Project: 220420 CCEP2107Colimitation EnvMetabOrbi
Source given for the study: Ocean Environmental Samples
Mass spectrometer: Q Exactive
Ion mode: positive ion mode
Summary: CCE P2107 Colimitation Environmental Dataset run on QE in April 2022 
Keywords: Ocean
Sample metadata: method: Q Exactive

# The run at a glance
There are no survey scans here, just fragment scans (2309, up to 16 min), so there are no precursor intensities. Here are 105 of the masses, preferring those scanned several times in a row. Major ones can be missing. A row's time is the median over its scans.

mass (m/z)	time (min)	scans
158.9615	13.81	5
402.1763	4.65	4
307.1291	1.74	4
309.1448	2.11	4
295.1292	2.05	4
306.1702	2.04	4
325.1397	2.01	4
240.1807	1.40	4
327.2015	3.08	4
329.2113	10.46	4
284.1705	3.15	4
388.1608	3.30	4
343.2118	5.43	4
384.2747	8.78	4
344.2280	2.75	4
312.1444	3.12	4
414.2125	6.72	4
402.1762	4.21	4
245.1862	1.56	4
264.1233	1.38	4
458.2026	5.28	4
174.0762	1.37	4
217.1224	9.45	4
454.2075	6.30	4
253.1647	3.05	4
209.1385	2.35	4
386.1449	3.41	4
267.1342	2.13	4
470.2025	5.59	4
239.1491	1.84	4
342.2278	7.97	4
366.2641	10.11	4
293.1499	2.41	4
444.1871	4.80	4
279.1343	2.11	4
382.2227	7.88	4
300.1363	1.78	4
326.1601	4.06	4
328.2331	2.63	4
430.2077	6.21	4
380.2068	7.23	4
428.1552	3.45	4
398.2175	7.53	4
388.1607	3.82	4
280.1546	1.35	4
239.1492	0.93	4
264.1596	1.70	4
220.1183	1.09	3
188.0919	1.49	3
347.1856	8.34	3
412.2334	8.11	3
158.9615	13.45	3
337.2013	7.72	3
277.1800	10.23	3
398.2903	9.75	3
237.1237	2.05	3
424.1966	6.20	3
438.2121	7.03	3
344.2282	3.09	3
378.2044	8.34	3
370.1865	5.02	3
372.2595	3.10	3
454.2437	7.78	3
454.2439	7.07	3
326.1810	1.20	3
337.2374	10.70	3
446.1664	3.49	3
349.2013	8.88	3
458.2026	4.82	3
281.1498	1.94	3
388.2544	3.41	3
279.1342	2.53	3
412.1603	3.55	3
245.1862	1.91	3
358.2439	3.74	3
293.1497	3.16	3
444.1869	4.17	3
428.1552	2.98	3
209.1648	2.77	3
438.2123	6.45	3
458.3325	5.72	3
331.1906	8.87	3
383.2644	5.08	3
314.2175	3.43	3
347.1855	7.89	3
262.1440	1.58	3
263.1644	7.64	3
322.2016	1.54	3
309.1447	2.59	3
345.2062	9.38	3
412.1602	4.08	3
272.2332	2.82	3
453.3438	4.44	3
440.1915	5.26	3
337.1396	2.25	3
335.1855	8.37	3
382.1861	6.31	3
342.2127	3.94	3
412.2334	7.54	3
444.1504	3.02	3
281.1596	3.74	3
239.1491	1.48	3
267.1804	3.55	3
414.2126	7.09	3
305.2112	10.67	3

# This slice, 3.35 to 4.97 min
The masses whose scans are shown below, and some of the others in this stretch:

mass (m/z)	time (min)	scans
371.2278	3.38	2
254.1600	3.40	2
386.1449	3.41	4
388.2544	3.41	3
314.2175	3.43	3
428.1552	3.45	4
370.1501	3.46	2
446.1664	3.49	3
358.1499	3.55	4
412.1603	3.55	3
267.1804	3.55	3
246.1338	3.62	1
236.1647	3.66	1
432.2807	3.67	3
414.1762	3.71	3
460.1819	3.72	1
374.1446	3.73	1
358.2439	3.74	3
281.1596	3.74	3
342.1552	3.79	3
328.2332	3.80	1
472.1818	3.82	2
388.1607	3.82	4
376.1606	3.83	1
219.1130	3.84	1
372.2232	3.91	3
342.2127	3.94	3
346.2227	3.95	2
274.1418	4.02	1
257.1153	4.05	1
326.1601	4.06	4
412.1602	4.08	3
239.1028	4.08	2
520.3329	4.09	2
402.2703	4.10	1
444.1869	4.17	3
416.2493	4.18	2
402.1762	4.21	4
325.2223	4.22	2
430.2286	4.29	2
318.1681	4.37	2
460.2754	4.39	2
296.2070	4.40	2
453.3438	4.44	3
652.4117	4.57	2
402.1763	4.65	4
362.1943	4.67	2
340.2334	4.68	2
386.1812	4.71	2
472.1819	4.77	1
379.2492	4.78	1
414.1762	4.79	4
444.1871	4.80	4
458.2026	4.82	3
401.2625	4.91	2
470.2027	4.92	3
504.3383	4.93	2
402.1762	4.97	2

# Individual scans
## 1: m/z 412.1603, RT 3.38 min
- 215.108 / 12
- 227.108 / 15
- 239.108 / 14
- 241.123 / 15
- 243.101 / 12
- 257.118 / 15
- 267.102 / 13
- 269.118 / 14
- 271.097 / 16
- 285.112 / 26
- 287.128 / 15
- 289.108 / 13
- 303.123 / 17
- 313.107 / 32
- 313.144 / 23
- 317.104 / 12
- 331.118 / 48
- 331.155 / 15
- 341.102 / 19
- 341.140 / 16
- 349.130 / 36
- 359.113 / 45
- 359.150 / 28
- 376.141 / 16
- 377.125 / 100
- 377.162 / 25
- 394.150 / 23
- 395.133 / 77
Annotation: Composition C19H26NO9+; not identified further.
Peak formulas, by exact mass:
215.108 C14H15O2+ (loss of C5H11NO7)
227.108 C15H15O2+ (loss of C4H11NO7)
239.108 C16H15O2+
241.123 C16H17O2+ (loss of C3H9NO7)
243.101 C15H15O3+ (loss of C4H11NO6)
257.118 C16H17O3+ (loss of C3H9NO6)
267.102 C17H15O3+
269.118 C17H17O3+
271.097 C16H15O4+
285.112 C17H17O4+
287.128 C17H19O4+ (loss of C2H7NO5)
289.108 C16H17O5+ (loss of C3H9NO4)
303.123 C17H19O5+ (loss of C2H7NO4)
313.107 C18H17O5+
331.118 C18H19O6+
341.102 C19H17O6+
359.113 C19H19O7+ (loss of 2 H2O + NH3)
377.125 C19H21O8+ (loss of H2O + NH3)
394.150 C19H24NO8+ (loss of H2O)
395.133 C19H23O9+ (loss of NH3)

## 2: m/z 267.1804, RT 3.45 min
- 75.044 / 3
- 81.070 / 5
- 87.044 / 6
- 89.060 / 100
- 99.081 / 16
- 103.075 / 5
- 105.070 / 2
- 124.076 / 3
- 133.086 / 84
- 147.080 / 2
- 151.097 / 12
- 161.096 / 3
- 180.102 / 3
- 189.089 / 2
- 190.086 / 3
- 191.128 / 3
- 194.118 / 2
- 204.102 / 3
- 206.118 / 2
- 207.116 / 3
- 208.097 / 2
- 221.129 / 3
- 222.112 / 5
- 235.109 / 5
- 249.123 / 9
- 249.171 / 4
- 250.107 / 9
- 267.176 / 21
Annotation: C12H27O6+; most likely C12H26O6 as [M+H]+. No structure assigned.
Peak formulas, by exact mass:
81.070 C6H9+
87.044 C4H7O2+
89.060 C4H9O2+ (loss of C8H18O4)
99.081 C6H11O+
103.075 C5H11O2+ (loss of C7H16O4)
133.086 C6H13O3+ (loss of C6H14O3)
151.097 C6H15O4+ (loss of C6H12O2)

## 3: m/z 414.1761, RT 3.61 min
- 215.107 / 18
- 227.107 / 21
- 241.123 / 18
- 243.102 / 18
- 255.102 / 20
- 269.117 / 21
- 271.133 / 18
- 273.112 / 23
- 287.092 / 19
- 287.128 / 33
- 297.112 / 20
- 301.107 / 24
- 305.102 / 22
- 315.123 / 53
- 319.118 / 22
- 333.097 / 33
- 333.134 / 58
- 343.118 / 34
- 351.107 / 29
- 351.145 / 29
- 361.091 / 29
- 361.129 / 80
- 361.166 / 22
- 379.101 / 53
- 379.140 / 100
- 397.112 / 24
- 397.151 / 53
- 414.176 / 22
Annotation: C19H28NO9+; most likely C19H24O9 as [M+NH4]+. No structure assigned.
Peak formulas, by exact mass:
215.107 C14H15O2+ (loss of C5H13NO7)
227.107 C15H15O2+
241.123 C16H17O2+
255.102 C16H15O3+
269.117 C17H17O3+
271.133 C17H19O3+
273.112 C16H17O4+
287.092 C16H15O5+
287.128 C17H19O4+
297.112 C18H17O4+
301.107 C17H17O5+
305.102 C16H17O6+
315.123 C18H19O5+
319.118 C17H19O6+
333.097 C17H17O7+
333.134 C18H21O6+
343.118 C19H19O6+
351.107 C17H19O8+
351.145 C18H23O7+ (loss of CH5NO2)
361.129 C19H21O7+ (loss of 2 H2O + NH3)
379.140 C19H23O8+ (loss of H2O + NH3)
397.151 C19H25O9+ (loss of NH3)
414.176 C19H28NO9+ precursor

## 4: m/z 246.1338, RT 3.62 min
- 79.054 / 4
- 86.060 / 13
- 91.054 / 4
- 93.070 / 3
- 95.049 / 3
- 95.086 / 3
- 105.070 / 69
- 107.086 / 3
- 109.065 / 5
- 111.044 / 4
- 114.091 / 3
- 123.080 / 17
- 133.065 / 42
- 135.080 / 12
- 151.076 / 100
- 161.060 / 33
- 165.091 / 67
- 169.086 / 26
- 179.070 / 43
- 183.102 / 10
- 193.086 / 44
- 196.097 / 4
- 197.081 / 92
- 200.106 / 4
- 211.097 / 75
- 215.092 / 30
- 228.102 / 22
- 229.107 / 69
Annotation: Composition C11H20NO5+; not identified further.
Peak formulas, by exact mass:
91.054 C7H7+
105.070 C8H9+
109.065 C7H9O+ (loss of C4H11NO4)
111.044 C6H7O2+ (loss of C5H13NO3)
123.080 C8H11O+ (loss of C3H9NO4)
133.065 C9H9O+
135.080 C9H11O+
151.076 C9H11O2+
161.060 C10H9O2+
165.091 C10H13O2+
169.086 C9H13O3+ (loss of C2H7NO2)
179.070 C10H11O3+
183.102 C10H15O3+ (loss of CH5NO2)
193.086 C11H13O3+ (loss of 2 H2O + NH3)
197.081 C10H13O4+
211.097 C11H15O4+ (loss of H2O + NH3)
215.092 C10H15O5+ (loss of CH5N)
229.107 C11H17O5+ (loss of NH3)

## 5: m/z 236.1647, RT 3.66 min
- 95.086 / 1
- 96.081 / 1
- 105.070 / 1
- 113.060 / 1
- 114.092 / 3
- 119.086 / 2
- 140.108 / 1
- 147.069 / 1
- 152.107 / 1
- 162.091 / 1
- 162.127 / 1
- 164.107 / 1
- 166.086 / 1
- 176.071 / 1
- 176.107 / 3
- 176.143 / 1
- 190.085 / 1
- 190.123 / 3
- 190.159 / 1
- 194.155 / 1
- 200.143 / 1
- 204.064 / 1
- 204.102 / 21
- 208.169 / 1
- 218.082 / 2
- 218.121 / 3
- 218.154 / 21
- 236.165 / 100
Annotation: Composition C14H22NO2+; not identified further.
Peak formulas, by exact mass:
95.086 C7H11+ (loss of C7H11NO2)
96.081 C6H10N+ (loss of C8H12O2)
105.070 C8H9+ (loss of C6H13NO2)
113.060 C6H9O2+ (loss of C8H13N)
114.092 C6H12NO+ (loss of C8H10O)
119.086 C9H11+ (loss of C5H11NO2)
140.108 C8H14NO+ (loss of C6H8O)
152.107 C9H14NO+ (loss of C5H8O)
162.091 C10H12NO+ (loss of C4H10O)
176.107 C11H14NO+ (loss of C3H8O)
176.143 C12H18N+ (loss of C2H4O2)
190.123 C12H16NO+ (loss of C2H6O)
190.159 C13H20N+ (loss of CH2O2)
208.169 C13H22NO+ (loss of CO)
218.154 C14H20NO+ (loss of H2O)
236.165 C14H22NO2+ precursor

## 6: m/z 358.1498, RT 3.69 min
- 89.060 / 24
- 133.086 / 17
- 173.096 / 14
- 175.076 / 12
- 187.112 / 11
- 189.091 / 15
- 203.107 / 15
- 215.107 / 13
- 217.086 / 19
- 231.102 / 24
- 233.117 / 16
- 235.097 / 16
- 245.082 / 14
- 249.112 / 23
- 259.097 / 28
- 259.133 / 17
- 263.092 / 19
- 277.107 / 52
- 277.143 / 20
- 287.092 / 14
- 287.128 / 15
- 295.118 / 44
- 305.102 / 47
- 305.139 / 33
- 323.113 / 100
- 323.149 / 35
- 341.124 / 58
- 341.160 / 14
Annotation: Composition C16H24NO8+; not identified further.
Peak formulas, by exact mass:
89.060 C4H9O2+
133.086 C6H13O3+
173.096 C12H13O+ (loss of C4H11NO7)
175.076 C11H11O2+ (loss of C5H13NO6)
187.112 C13H15O+ (loss of C3H9NO7)
189.091 C12H13O2+ (loss of C4H11NO6)
203.107 C13H15O2+ (loss of C3H9NO6)
215.107 C14H15O2+
217.086 C13H13O3+
231.102 C14H15O3+
233.117 C14H17O3+ (loss of C2H7NO5)
235.097 C13H15O4+ (loss of C3H9NO4)
245.082 C14H13O4+
249.112 C14H17O4+ (loss of C2H7NO4)
259.097 C15H15O4+
263.092 C14H15O5+
277.107 C15H17O5+
287.092 C16H15O5+
295.118 C15H19O6+ (loss of CH5NO2)
305.102 C16H17O6+ (loss of 2 H2O + NH3)
323.113 C16H19O7+ (loss of H2O + NH3)
341.124 C16H21O8+ (loss of NH3)

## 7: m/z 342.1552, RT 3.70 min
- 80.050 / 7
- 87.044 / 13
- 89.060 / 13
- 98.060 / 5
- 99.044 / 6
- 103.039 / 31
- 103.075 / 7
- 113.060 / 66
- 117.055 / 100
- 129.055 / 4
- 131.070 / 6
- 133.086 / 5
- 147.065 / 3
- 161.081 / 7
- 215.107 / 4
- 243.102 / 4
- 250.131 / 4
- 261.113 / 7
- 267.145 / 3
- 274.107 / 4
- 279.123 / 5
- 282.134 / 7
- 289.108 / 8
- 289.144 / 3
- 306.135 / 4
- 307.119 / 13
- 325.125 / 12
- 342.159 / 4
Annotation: Composition C16H24NO7+; not identified further.
Peak formulas, by exact mass:
87.044 C4H7O2+
89.060 C4H9O2+
99.044 C5H7O2+
103.039 C4H7O3+
103.075 C5H11O2+
113.060 C6H9O2+
117.055 C5H9O3+
129.055 C6H9O3+
131.070 C6H11O3+
133.086 C6H13O3+
161.081 C7H13O4+ (loss of C9H11NO3)
261.113 C15H17O4+
274.107 C15H16NO4+
279.123 C15H19O5+ (loss of CH5NO2)
282.134 C14H20NO5+ (loss of C2H4O2)
289.108 C16H17O5+ (loss of 2 H2O + NH3)
307.119 C16H19O6+ (loss of H2O + NH3)
342.159 C16H24NO7+ precursor

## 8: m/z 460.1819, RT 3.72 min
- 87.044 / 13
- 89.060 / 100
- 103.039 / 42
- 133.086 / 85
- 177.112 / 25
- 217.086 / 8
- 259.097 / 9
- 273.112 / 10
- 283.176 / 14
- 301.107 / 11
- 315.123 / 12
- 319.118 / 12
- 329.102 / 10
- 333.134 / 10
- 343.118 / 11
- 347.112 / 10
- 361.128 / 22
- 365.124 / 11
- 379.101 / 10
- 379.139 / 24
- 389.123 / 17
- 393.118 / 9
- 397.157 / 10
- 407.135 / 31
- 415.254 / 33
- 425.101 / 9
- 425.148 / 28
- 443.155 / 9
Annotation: C20H30NO11+; most likely C20H26O11 as [M+NH4]+. No structure assigned.
Peak formulas, by exact mass:
87.044 C4H7O2+
89.060 C4H9O2+
103.039 C4H7O3+
133.086 C6H13O3+
177.112 C8H17O4+
217.086 C13H13O3+
301.107 C17H17O5+
315.123 C18H19O5+
319.118 C17H19O6+
329.102 C18H17O6+
333.134 C18H21O6+
343.118 C19H19O6+
347.112 C18H19O7+
361.128 C19H21O7+
365.124 C18H21O8+
379.139 C19H23O8+
389.123 C20H21O8+
393.118 C19H21O9+
407.135 C20H23O9+ (loss of 2 H2O + NH3)
443.155 C20H27O11+ (loss of NH3)
Ranked candidates for C20H26O11 [M+NH4]+:
Yadanziolide B, CC1=CC(=O)C(O)C2(C)C1C(O)C1OC(=O)C(O)C3(O)C4(CO)OCC13C2C(O)C4O 0.09
Pasakbumin D, CC1=CC(=O)C(O)C2(C)C1CC1OC(=O)C(O)C3(O)C(O)(CO)C(O)C4(O)OCC13C42 0.05
not listed 0.86

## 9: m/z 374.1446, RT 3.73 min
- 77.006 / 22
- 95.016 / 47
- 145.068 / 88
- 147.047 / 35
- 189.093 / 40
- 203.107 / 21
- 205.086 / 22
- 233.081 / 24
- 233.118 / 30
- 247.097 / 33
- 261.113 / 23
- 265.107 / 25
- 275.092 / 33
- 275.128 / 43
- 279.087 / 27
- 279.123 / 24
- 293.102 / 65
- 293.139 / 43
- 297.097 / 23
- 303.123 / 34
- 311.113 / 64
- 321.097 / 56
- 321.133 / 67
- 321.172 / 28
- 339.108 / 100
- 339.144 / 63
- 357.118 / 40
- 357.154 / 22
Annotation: C16H24NO9+; most likely C16H20O9 as [M+NH4]+. No structure assigned.
Peak formulas, by exact mass:
203.107 C13H15O2+ (loss of C3H9NO7)
205.086 C12H13O3+ (loss of C4H11NO6)
233.081 C13H13O4+
233.118 C14H17O3+ (loss of C2H7NO6)
247.097 C14H15O4+
261.113 C15H17O4+
265.107 C14H17O5+ (loss of C2H7NO4)
275.092 C15H15O5+
279.087 C14H15O6+
279.123 C15H19O5+ (loss of CH5NO4)
293.102 C15H17O6+
297.097 C14H17O7+ (loss of C2H7NO2)
311.113 C15H19O7+ (loss of CH5NO2)
321.097 C16H17O7+ (loss of 2 H2O + NH3)
339.108 C16H19O8+ (loss of H2O + NH3)
357.118 C16H21O9+ (loss of NH3)

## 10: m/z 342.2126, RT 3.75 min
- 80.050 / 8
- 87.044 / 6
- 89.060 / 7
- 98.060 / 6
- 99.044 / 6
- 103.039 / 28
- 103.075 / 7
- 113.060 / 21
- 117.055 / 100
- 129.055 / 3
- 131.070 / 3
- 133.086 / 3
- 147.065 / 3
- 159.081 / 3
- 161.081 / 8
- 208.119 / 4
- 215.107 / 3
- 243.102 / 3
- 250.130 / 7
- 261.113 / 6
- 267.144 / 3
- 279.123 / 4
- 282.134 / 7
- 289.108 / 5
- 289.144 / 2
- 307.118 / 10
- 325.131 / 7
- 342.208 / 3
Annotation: C14H32NO8+; most likely C14H28O8 as [M+NH4]+. No structure assigned.
Peak formulas, by exact mass:
87.044 C4H7O2+
89.060 C4H9O2+
99.044 C5H7O2+
103.039 C4H7O3+
103.075 C5H11O2+
113.060 C6H9O2+
117.055 C5H9O3+
161.081 C7H13O4+
Ranked candidates for C14H28O8 [M+NH4]+:
COCCOCCOCCOCCOCCOCC(=O)OC 0.27
not listed 0.73

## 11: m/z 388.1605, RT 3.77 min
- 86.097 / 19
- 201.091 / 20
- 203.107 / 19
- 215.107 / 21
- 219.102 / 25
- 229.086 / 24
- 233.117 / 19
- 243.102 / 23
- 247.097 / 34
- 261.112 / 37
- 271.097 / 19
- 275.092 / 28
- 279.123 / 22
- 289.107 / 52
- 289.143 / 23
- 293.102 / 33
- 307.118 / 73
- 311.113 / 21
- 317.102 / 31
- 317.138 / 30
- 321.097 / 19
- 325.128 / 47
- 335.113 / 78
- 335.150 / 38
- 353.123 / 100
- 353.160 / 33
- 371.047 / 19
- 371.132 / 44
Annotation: C17H26NO9+; most likely C17H22O9 as [M+NH4]+. No structure assigned.
Peak formulas, by exact mass:
201.091 C13H13O2+
203.107 C13H15O2+ (loss of C4H11NO7)
215.107 C14H15O2+
219.102 C13H15O3+ (loss of C4H11NO6)
229.086 C14H13O3+
233.117 C14H17O3+ (loss of C3H9NO6)
243.102 C15H15O3+
247.097 C14H15O4+
261.112 C15H17O4+
271.097 C16H15O4+
275.092 C15H15O5+
279.123 C15H19O5+ (loss of C2H7NO4)
289.107 C16H17O5+
293.102 C15H17O6+
307.118 C16H19O6+
311.113 C15H19O7+ (loss of C2H7NO2)
317.102 C17H17O6+
321.097 C16H17O7+
325.128 C16H21O7+ (loss of CH5NO2)
335.113 C17H19O7+ (loss of 2 H2O + NH3)
353.123 C17H21O8+ (loss of H2O + NH3)

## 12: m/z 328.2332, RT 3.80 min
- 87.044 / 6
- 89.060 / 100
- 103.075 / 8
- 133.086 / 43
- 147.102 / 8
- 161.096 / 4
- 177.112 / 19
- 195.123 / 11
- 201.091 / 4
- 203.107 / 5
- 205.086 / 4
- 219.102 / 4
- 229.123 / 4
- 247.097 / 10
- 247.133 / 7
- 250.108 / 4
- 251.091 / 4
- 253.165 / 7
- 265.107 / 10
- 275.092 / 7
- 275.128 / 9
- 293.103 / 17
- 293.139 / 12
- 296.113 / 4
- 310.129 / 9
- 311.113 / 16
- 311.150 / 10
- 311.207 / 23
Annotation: C14H34NO7+; most likely C14H30O7 as [M+NH4]+. No structure assigned.
Peak formulas, by exact mass:
87.044 C4H7O2+
89.060 C4H9O2+
103.075 C5H11O2+
133.086 C6H13O3+
147.102 C7H15O3+
177.112 C8H17O4+
195.123 C8H19O5+ (loss of C6H15NO2)
253.165 C11H25O6+ (loss of C3H9NO)
311.207 C14H31O7+ (loss of NH3)
Ranked candidates for C14H30O7 [M+NH4]+:
OCCCOCCOCCOCCOCCOCCCO 0.10
OCCCOCCCOCCOCCOCCOCCO (in silico) 0.05
CC(O)COC(C)COCCOCCOCCOCCO (in silico) 0.04
not listed 0.81

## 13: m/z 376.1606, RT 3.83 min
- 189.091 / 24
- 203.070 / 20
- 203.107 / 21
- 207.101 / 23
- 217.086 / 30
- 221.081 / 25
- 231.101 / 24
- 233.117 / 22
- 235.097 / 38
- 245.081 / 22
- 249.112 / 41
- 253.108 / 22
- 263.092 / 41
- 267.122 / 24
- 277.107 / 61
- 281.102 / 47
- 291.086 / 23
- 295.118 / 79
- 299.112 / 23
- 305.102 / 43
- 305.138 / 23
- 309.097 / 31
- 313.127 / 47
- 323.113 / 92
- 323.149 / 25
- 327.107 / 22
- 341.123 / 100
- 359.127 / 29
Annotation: C16H26NO9+; most likely C16H22O9 as [M+NH4]+. No structure assigned.
Peak formulas, by exact mass:
189.091 C12H13O2+
203.070 C12H11O3+
203.107 C13H15O2+
207.101 C12H15O3+ (loss of C4H11NO6)
217.086 C13H13O3+
231.101 C14H15O3+
233.117 C14H17O3+
235.097 C13H15O4+
245.081 C14H13O4+
249.112 C14H17O4+
253.108 C13H17O5+ (loss of C3H9NO4)
263.092 C14H15O5+
277.107 C15H17O5+
281.102 C14H17O6+
291.086 C15H15O6+
295.118 C15H19O6+
299.112 C14H19O7+ (loss of C2H7NO2)
305.102 C16H17O6+
309.097 C15H17O7+
323.113 C16H19O7+ (loss of 2 H2O + NH3)
327.107 C15H19O8+
341.123 C16H21O8+ (loss of H2O + NH3)

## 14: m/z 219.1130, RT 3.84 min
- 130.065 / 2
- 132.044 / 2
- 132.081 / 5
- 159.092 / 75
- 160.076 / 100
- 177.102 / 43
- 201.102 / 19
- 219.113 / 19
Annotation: C12H15N2O2+; most likely C12H14N2O2 as [M+H]+. No structure assigned.
Peak formulas, by exact mass:
132.081 C9H10N+ (loss of C3H5NO2)
159.092 C10H11N2+ (loss of C2H4O2)
160.076 C10H10NO+ (loss of C2H5NO)
177.102 C10H13N2O+ (loss of C2H2O)
201.102 C12H13N2O+ (loss of H2O)
219.113 C12H15N2O2+ precursor
Ranked candidates for C12H14N2O2 [M+H]+:
N-Acetylserotonin, CC(=O)NCCc1c[nH]c2ccc(O)cc12 0.11
3a-acetoxyl-1,2,3,3a,8,8a-hexahydropyrrolo-[2,3-b]indol, CC(=O)OC12CCNC1Nc1ccccc12 0.03
not listed 0.86

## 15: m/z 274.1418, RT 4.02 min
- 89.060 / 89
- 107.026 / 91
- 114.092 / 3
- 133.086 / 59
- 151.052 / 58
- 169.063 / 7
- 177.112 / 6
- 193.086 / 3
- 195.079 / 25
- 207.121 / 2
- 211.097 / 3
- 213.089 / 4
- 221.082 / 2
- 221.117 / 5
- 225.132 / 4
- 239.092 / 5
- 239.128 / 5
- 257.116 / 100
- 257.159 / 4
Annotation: Likely 2-[2-[2-[2-(2-chloroethoxy)ethoxy]ethoxy]ethoxy]ethanol, OCCOCCOCCOCCOCCCl (C10H21ClO5, [M+NH4]+).
Peak formulas, by exact mass:
89.060 C4H9O2+ from *CCOCCO
107.026 C4H8ClO+ from *CCOCCCl
133.086 C6H13O3+ from *CCOCCOCCO
169.063 C6H14ClO3+ from *OCCOCCOCCCl
177.112 C8H17O4+ from *CCOCCOCCOCCO
195.079 C8H16ClO3+ from *CCOCCOCCOCCCl
213.089 C8H18ClO4+ from *OCCOCCOCCOCCCl
257.116 C10H22ClO5+ (loss of NH3)
Ranked candidates for C10H21ClO5 [M+NH4]+:
2-[2-[2-[2-(2-chloroethoxy)ethoxy]ethoxy]ethoxy]ethanol, OCCOCCOCCOCCOCCCl 0.72
not listed 0.28

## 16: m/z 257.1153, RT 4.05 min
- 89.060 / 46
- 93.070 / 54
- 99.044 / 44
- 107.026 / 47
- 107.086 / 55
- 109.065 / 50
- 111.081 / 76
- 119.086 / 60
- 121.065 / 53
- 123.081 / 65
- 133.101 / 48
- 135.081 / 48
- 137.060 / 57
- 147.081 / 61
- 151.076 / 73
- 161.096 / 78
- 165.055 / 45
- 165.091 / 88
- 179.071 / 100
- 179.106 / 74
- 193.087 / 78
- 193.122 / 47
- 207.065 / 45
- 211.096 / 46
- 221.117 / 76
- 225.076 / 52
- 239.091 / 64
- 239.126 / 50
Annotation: Elutes with scan 15, and the two masses fit one molecule, C10H21ClO5, as [M+NH4]+ there and [M+H]+ here. That would make the ion C10H22ClO5+.

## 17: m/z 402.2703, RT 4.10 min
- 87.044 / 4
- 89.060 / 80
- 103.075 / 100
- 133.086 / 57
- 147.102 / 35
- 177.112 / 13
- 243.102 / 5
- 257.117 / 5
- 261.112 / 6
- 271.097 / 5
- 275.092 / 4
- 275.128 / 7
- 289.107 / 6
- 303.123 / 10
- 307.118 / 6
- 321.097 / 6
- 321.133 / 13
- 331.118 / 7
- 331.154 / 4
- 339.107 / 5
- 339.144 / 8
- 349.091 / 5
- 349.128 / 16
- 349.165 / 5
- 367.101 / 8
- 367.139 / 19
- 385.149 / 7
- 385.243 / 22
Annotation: Tentatively COCCOCCOCCOCCOCCOCCOCCOCCO or a related isomer (C17H36O9, [M+NH4]+).
Peak formulas, by exact mass:
87.044 C4H7O2+
89.060 C4H9O2+
103.075 C5H11O2+
133.086 C6H13O3+
147.102 C7H15O3+
177.112 C8H17O4+
385.243 C17H37O9+ (loss of NH3)
Ranked candidates for C17H36O9 [M+NH4]+:
COCCOCCOCCOCCOCCOCCOCCOCCO 0.35
not listed 0.65

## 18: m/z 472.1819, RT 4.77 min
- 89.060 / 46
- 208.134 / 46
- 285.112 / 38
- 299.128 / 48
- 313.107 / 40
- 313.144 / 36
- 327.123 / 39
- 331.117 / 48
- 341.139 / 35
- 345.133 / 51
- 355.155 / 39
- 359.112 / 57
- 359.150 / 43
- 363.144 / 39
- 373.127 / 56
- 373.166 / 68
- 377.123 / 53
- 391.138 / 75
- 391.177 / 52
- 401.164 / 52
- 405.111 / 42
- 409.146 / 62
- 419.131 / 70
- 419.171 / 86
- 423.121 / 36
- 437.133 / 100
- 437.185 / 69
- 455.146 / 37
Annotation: Composition C21H30NO11+; not identified further.

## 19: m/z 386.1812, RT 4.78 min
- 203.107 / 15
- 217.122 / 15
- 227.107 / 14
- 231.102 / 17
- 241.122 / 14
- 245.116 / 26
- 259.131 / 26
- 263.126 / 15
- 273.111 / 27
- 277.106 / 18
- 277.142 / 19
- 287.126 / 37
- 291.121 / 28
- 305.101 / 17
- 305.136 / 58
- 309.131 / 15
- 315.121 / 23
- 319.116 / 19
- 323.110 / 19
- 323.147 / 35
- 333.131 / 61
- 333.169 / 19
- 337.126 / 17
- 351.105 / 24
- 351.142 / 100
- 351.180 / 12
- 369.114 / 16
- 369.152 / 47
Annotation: Composition C18H28NO8+; not identified further. A better scan would help confirm this.

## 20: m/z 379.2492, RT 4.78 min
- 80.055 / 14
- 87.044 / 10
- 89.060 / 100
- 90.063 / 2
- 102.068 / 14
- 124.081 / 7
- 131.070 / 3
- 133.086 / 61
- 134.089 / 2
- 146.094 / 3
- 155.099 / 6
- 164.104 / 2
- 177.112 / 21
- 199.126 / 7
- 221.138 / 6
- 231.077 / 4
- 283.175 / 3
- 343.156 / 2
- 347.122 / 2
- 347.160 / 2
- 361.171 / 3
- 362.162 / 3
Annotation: Best ion formula, uncertain: C22H35O5+.
Peak formulas, by exact mass:
87.044 C4H7O2+

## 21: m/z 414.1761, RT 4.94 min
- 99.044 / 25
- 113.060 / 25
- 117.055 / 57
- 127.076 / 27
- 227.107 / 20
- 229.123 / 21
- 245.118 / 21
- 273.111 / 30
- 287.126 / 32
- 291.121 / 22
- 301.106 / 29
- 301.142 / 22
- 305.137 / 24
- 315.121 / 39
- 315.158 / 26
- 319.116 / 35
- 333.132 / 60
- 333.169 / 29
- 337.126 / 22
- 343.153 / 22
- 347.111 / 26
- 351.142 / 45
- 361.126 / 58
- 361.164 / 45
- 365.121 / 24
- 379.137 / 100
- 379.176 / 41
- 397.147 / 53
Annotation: Composition C19H28NO9+; not identified further. A better scan would help confirm this.

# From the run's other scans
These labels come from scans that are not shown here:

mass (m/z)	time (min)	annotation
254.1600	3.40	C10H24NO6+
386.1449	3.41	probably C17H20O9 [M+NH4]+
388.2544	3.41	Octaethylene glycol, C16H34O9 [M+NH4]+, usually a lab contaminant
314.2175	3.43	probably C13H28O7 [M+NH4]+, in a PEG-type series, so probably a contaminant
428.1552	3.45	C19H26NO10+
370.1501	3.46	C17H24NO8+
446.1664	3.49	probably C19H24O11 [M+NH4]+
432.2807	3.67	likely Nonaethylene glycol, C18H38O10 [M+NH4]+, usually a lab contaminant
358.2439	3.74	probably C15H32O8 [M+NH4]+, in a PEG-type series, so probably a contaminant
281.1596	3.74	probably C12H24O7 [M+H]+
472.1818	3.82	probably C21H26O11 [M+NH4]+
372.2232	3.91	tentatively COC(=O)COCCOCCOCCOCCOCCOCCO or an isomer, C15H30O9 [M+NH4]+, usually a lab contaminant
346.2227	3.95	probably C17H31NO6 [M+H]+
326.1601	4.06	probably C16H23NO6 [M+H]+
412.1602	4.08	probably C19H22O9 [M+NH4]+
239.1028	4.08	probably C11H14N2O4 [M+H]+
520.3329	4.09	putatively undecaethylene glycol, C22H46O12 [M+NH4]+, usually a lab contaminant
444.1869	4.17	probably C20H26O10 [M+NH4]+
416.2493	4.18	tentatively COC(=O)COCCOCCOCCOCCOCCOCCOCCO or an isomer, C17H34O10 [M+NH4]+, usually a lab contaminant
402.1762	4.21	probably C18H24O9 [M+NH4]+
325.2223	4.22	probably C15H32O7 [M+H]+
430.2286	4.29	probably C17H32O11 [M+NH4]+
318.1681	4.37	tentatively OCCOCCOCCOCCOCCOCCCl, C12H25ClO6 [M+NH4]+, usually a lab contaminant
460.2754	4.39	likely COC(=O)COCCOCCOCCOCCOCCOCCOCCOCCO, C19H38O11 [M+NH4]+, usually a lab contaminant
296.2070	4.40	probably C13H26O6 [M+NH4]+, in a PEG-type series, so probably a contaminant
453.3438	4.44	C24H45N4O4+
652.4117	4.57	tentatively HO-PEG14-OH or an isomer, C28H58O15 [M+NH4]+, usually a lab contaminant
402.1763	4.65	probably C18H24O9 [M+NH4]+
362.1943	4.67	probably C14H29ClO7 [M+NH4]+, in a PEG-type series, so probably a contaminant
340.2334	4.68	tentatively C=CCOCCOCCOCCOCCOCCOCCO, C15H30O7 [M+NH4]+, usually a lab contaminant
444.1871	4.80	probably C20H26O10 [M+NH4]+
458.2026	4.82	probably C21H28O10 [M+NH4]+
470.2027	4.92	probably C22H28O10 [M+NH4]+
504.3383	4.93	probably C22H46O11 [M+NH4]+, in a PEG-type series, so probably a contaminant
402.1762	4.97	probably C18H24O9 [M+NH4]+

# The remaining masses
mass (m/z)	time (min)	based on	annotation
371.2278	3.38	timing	probably [M+H]+ of the molecule that gives 388.2544 (Octaethylene glycol), usually a lab contaminant
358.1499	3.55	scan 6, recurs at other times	C16H24NO8+ (perhaps background, or a peak's tail)
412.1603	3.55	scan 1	C19H26NO9+
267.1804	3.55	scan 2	probably C12H26O6 [M+H]+
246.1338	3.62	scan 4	C11H20NO5+
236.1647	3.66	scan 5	C14H22NO2+
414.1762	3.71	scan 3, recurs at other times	probably C19H24O9 [M+NH4]+ (perhaps background, or a peak's tail)
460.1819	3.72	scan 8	probably C20H26O11 [M+NH4]+
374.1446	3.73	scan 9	probably C16H20O9 [M+NH4]+
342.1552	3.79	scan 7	C16H24NO7+
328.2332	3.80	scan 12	probably C14H30O7 [M+NH4]+
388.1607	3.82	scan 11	probably C17H22O9 [M+NH4]+
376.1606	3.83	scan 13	probably C16H22O9 [M+NH4]+
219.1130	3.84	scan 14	probably C12H14N2O2 [M+H]+
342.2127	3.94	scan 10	probably C14H28O8 [M+NH4]+
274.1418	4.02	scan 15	likely 2-[2-[2-[2-(2-chloroethoxy)ethoxy]ethoxy]ethoxy]ethanol, C10H21ClO5 [M+NH4]+, usually a lab contaminant
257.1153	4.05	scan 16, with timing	probably [M+H]+ of the molecule that gives 274.1418 (C10H21ClO5), usually a lab contaminant
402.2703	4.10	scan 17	tentatively COCCOCCOCCOCCOCCOCCOCCOCCO or an isomer, C17H36O9 [M+NH4]+, usually a lab contaminant
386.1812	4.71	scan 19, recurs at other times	probably C18H28NO8+ (perhaps background, or a peak's tail)
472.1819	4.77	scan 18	probably C21H30NO11+
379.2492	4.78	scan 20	tentatively C22H35O5+
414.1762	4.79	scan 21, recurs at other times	probably C19H28NO9+ (perhaps background, or a peak's tail)
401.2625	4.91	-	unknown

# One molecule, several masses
- At 3.41 min, 2 masses probably come from one molecule, Octaethylene glycol (C16H34O9), usually a lab contaminant: 388.2544 [M+NH4]+ and 371.2278 [M+H]+.
- At 4.02 min, 2 masses probably come from one molecule, likely 2-[2-[2-[2-(2-chloroethoxy)ethoxy]ethoxy]ethoxy]ethanol (C10H21ClO5), usually a lab contaminant: 274.1418 [M+NH4]+ and 257.1153 [M+H]+.